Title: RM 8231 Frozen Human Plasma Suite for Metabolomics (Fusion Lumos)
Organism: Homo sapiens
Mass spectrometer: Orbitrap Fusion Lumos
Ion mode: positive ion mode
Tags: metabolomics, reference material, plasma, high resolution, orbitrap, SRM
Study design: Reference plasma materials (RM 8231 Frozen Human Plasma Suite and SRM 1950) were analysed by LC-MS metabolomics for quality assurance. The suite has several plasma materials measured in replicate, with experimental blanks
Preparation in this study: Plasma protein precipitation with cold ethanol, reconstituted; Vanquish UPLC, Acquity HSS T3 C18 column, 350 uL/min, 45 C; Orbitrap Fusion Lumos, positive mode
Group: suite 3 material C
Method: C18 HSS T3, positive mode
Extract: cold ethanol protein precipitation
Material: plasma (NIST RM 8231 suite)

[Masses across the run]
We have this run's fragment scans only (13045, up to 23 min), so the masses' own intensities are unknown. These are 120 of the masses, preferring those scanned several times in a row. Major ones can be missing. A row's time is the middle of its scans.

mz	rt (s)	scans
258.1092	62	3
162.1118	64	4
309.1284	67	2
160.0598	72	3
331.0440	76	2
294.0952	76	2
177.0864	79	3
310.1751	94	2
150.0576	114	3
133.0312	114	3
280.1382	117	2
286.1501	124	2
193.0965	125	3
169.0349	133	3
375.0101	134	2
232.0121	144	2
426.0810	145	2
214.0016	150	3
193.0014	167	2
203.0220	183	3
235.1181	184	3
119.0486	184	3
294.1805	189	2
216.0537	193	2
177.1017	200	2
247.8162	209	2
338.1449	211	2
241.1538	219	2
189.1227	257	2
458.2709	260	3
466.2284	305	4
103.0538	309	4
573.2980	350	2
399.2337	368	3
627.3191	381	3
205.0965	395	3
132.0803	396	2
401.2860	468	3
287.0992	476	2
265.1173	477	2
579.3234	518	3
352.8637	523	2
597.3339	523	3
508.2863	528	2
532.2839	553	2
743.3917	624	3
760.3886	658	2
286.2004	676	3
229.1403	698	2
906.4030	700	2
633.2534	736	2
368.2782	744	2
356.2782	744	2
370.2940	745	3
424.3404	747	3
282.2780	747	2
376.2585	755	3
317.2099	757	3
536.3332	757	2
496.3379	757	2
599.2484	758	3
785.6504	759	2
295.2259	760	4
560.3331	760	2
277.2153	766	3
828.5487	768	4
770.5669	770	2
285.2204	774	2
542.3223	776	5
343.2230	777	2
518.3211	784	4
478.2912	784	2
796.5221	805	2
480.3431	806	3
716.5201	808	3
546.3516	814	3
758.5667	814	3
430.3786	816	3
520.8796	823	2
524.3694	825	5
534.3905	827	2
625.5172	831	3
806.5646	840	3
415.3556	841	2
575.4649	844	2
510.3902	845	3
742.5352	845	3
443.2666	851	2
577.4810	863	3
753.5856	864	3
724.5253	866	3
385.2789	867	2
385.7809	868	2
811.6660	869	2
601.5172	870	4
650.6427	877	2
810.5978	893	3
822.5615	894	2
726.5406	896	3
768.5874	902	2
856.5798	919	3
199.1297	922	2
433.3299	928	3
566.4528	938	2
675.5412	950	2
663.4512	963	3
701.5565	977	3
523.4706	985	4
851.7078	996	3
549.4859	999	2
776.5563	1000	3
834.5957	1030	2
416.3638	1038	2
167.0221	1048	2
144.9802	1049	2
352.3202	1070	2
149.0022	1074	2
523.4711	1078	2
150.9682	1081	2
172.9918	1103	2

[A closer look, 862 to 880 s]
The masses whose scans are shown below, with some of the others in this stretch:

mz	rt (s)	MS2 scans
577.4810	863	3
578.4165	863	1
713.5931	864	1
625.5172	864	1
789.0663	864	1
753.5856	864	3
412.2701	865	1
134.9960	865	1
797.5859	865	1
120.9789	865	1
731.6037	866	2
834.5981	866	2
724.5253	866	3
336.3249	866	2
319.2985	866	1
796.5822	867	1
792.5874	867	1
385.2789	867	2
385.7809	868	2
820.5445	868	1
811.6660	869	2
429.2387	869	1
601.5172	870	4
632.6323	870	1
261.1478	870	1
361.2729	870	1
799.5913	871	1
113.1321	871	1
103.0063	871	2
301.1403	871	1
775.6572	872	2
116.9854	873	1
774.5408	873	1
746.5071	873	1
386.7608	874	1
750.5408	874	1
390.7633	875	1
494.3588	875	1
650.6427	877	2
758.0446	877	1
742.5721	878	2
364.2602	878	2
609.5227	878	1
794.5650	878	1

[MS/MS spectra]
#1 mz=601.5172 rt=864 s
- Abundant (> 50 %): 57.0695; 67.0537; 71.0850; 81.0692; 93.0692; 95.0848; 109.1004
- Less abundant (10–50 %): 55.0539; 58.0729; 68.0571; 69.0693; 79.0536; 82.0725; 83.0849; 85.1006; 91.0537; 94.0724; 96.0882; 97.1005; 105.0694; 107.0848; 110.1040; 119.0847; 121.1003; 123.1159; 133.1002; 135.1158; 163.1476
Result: Ion C39H69O4+, likely [M+H-H2O]+ of C39H70O5; structure open.
Annotated peaks: 163.1476 = C12H19+ | 135.1158 = C10H15+ | 133.1002 = C10H13+ | 123.1159 = C9H15+ | 121.1003 = C9H13+ | 119.0847 = C9H11+ | 109.1004 = C8H13+ | 107.0848 = C8H11+ | 105.0694 = C8H9+ | 97.1005 = C7H13+ | 95.0848 = C7H11+ | 93.0692 = C7H9+ | 91.0537 = C7H7+ | 85.1006 = C6H13+ | 83.0849 = C6H11+ | 81.0692 = C6H9+ | 79.0536 = C6H7+ | 71.0850 = C5H11+ | 69.0693 = C5H9+ | 67.0537 = C5H7+ | 57.0695 = C4H9+ | 55.0539 = C4H7+

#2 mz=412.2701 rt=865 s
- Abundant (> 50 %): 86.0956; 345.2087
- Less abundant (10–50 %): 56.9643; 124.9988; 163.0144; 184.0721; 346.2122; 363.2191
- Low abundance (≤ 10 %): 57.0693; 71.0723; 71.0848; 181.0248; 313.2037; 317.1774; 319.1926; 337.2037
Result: Small ions: 86.0956 C5H12N+, 57.0693 C4H9+. No formula scored well. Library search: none.

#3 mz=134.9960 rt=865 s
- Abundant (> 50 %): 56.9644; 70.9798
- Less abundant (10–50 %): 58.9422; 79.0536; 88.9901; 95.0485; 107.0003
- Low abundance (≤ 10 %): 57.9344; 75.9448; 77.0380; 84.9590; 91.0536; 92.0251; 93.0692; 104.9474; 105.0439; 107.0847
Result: Probably not a sample metabolite as such: calcium adduct ion, CaC2H7O4+.

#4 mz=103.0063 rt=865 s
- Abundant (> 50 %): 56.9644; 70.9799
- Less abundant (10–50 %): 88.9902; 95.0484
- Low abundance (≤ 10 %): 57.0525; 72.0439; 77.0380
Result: Probably not a sample metabolite as such: calcium adduct ion, CaC2H7O2+.

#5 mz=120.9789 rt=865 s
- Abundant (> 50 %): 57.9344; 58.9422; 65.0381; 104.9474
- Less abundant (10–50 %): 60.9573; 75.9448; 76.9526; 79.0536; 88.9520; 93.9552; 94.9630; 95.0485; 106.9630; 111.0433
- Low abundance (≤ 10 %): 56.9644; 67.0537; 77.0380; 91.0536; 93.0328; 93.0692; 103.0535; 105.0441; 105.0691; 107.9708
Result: Likely inorganic or metal-containing ion.

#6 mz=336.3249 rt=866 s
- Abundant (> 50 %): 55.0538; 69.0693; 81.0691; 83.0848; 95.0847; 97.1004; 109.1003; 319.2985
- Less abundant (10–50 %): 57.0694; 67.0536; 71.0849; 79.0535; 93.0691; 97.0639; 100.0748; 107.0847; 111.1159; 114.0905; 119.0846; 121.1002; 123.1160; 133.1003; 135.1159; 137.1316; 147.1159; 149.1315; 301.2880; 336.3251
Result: Tentatively the lipid FA 22:2 amide (C22H41NO, [M+H]+).
Annotated peaks: 336.3251 = C22H42NO+ (precursor) | 301.2880 = C22H37+ | 149.1315 = C11H17+ | 147.1159 = C11H15+ | 137.1316 = C10H17+ | 135.1159 = C10H15+ | 133.1003 = C10H13+ | 123.1160 = C9H15+ | 121.1002 = C9H13+ | 119.0846 = C9H11+ | 114.0905 = C6H12NO+ | 111.1159 = C8H15+ | 109.1003 = C8H13+ | 107.0847 = C8H11+ | 100.0748 = C5H10NO+ | 97.1004 = C7H13+ | 97.0639 = C6H9O+ | 95.0847 = C7H11+ | 93.0691 = C7H9+ | 83.0848 = C6H11+ | 81.0691 = C6H9+ | 79.0535 = C6H7+ | 71.0849 = C5H11+ | 69.0693 = C5H9+ | 67.0536 = C5H7+ | 57.0694 = C4H9+ | 55.0538 = C4H7+

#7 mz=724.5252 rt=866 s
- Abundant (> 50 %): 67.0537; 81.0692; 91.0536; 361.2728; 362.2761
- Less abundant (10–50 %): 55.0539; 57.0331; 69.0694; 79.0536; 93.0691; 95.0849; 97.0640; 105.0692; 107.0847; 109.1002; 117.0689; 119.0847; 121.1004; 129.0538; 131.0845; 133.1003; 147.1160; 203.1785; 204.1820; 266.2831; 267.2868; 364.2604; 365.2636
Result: Ion formula C41H75NO7P+; adduct and structure open.
Annotated peaks: 364.2604 = C25H34NO+ | 266.2831 = C18H36N+ | 203.1785 = C15H23+ | 147.1160 = C11H15+ | 133.1003 = C10H13+ | 131.0845 = C10H11+ | 129.0538 = C6H9O3+ | 121.1004 = C9H13+ | 119.0847 = C9H11+ | 117.0689 = C9H9+ | 109.1002 = C8H13+ | 107.0847 = C8H11+ | 105.0692 = C8H9+ | 97.0640 = C6H9O+ | 95.0849 = C7H11+ | 93.0691 = C7H9+ | 91.0536 = C7H7+ | 81.0692 = C6H9+ | 79.0536 = C6H7+ | 69.0694 = C5H9+ | 67.0537 = C5H7+ | 57.0331 = C3H5O+ | 55.0539 = C4H7+

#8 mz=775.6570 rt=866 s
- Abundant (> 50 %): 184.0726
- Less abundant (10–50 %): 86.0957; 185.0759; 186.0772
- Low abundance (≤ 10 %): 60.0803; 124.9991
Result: Tentatively the lipid SM 39:1;O2 (C44H89N2O6P, [M+H]+). What was isolated is the M+2 isotope of that ion.

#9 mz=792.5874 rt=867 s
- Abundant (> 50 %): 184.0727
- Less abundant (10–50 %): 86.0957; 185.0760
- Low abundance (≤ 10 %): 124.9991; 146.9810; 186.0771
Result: Probably PC O-38:6, C46H82NO7P, as [M+H]+.
Annotated peaks: 184.0727 = C5H15NO4P+ | 124.9991 = C2H6O4P+ | 86.0957 = C5H12N+

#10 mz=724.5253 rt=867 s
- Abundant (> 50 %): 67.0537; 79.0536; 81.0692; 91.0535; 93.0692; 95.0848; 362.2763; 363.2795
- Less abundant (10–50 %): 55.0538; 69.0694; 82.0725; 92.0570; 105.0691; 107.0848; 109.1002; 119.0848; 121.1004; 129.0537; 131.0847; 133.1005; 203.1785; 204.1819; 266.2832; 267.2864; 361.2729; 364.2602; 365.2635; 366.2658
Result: Ion formula C41H75NO7P+; adduct and structure open.
Annotated peaks: 364.2602 = C25H34NO+ | 361.2729 = C26H35N+• | 266.2832 = C18H36N+ | 203.1785 = C15H23+ | 133.1005 = C10H13+ | 131.0847 = C10H11+ | 129.0537 = C6H9O3+ | 121.1004 = C9H13+ | 119.0848 = C9H11+ | 109.1002 = C8H13+ | 107.0848 = C8H11+ | 105.0691 = C8H9+ | 95.0848 = C7H11+ | 93.0692 = C7H9+ | 91.0535 = C7H7+ | 81.0692 = C6H9+ | 79.0536 = C6H7+ | 69.0694 = C5H9+ | 67.0537 = C5H7+ | 55.0538 = C4H7+

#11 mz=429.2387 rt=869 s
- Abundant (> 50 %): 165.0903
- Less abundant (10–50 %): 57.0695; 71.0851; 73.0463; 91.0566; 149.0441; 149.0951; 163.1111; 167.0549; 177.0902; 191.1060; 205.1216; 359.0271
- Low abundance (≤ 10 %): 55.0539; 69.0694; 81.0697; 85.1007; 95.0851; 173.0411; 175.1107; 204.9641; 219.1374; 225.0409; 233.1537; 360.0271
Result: Likely siloxane background ion. A better scan would help confirm this.

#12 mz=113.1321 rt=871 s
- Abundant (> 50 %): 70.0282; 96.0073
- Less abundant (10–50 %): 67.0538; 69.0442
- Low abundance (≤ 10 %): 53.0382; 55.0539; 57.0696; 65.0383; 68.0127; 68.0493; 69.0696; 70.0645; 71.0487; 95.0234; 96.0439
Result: Small ions: 57.0696 C4H9+, 55.0539 C4H7+. No formula scored well. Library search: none.

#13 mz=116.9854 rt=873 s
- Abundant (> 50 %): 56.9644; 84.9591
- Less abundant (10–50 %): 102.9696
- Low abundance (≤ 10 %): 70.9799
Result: Likely inorganic or metal-containing ion.

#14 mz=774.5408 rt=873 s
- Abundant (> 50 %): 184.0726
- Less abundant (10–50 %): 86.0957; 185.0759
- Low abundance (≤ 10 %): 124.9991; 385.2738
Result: Ion formula C45H77NO7P+; adduct and structure open. A better scan would help confirm this.
Annotated peaks: 184.0726 = C5H15NO4P+ | 124.9991 = C2H6O4P+ | 86.0957 = C5H12N+

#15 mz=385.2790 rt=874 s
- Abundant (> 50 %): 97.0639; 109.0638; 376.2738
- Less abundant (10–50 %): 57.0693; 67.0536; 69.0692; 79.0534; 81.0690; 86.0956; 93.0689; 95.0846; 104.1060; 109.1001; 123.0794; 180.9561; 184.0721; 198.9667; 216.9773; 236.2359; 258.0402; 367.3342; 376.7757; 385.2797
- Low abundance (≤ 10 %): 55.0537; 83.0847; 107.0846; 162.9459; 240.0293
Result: Small ions: 123.0794 C8H11O+, 109.1001 C8H13+, 109.0638 C7H9O+, 107.0846 C8H11+, 104.1060 C5H14NO+, 97.0639 C6H9O+, 95.0846 C7H11+, 93.0689 C7H9+, 86.0956 C5H12N+, 83.0847 C6H11+, 81.0690 C6H9+, 79.0534 C6H7+, 69.0692 C5H9+, 67.0536 C5H7+, 57.0693 C4H9+, 55.0537 C4H7+. No formula scored well. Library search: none.

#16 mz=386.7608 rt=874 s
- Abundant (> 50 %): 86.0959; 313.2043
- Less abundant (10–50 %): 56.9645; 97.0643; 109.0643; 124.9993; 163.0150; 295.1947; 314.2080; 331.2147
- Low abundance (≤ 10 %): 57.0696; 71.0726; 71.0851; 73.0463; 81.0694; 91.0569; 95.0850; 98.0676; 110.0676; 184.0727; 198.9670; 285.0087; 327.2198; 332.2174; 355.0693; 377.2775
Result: Small ions: 109.0643 C7H9O+, 97.0643 C6H9O+, 95.0850 C7H11+, 86.0959 C5H12N+, 81.0694 C6H9+, 71.0851 C5H11+, 57.0696 C4H9+. No formula scored well. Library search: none.

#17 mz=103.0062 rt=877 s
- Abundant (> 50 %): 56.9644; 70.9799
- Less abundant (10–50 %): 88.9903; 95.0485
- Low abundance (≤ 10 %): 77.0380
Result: Probably not a sample metabolite as such: calcium adduct ion, CaC2H7O2+.

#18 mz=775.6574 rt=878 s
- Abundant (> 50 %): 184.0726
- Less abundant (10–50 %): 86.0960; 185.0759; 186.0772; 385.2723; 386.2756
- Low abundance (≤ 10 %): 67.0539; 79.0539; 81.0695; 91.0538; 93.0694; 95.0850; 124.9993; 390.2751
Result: Tentatively the lipid SM 39:1;O2 (C44H89N2O6P, [M+H]+). What was isolated is the M+2 isotope of that ion.

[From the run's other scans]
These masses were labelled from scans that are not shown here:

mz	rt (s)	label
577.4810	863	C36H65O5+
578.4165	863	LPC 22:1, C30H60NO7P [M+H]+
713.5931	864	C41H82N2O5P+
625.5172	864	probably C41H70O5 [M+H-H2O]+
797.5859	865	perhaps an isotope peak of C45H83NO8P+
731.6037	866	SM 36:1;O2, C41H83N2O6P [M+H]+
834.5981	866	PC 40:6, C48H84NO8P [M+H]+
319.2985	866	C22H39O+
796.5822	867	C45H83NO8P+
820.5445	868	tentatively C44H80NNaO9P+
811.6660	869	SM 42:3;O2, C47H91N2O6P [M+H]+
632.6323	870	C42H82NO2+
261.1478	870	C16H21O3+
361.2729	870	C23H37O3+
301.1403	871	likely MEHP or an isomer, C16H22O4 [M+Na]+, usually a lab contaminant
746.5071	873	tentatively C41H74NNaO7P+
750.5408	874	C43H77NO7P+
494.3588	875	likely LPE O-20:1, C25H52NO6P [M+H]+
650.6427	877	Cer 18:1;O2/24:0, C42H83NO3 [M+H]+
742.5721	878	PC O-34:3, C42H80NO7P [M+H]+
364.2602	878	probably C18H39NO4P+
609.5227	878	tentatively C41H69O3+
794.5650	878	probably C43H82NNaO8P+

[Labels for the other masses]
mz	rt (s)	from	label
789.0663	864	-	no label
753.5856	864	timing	probably [M+Na]+ of the molecule that gives 731.6037 (SM 36:1;O2)
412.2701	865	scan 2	no label
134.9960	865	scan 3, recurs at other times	probably a calcium adduct ion (perhaps background, or a peak's tail)
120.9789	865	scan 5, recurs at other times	probably an inorganic or metal-containing ion (perhaps background, or a peak's tail)
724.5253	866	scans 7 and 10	C41H75NO7P+
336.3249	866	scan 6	tentatively FA 22:2 amide, C22H41NO [M+H]+, usually a lab contaminant
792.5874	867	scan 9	likely PC O-38:6, C46H82NO7P [M+H]+
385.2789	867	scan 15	no label
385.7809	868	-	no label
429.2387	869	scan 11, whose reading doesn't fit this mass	no label
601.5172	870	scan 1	probably C39H70O5 [M+H-H2O]+
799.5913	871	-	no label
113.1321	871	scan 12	no label
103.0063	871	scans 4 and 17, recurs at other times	probably a calcium adduct ion (perhaps background, or a peak's tail)
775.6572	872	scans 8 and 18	perhaps an isotope peak of C44H90N2O6P+
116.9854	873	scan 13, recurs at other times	probably an inorganic or metal-containing ion (perhaps background, or a peak's tail)
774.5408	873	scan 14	probably C45H77NO7P+
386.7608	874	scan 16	no label
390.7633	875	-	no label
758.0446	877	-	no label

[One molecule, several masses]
- At 866 s, 2 masses probably come from one molecule, SM 36:1;O2 (C41H83N2O6P): 731.6037 [M+H]+ and 753.5856 [M+Na]+.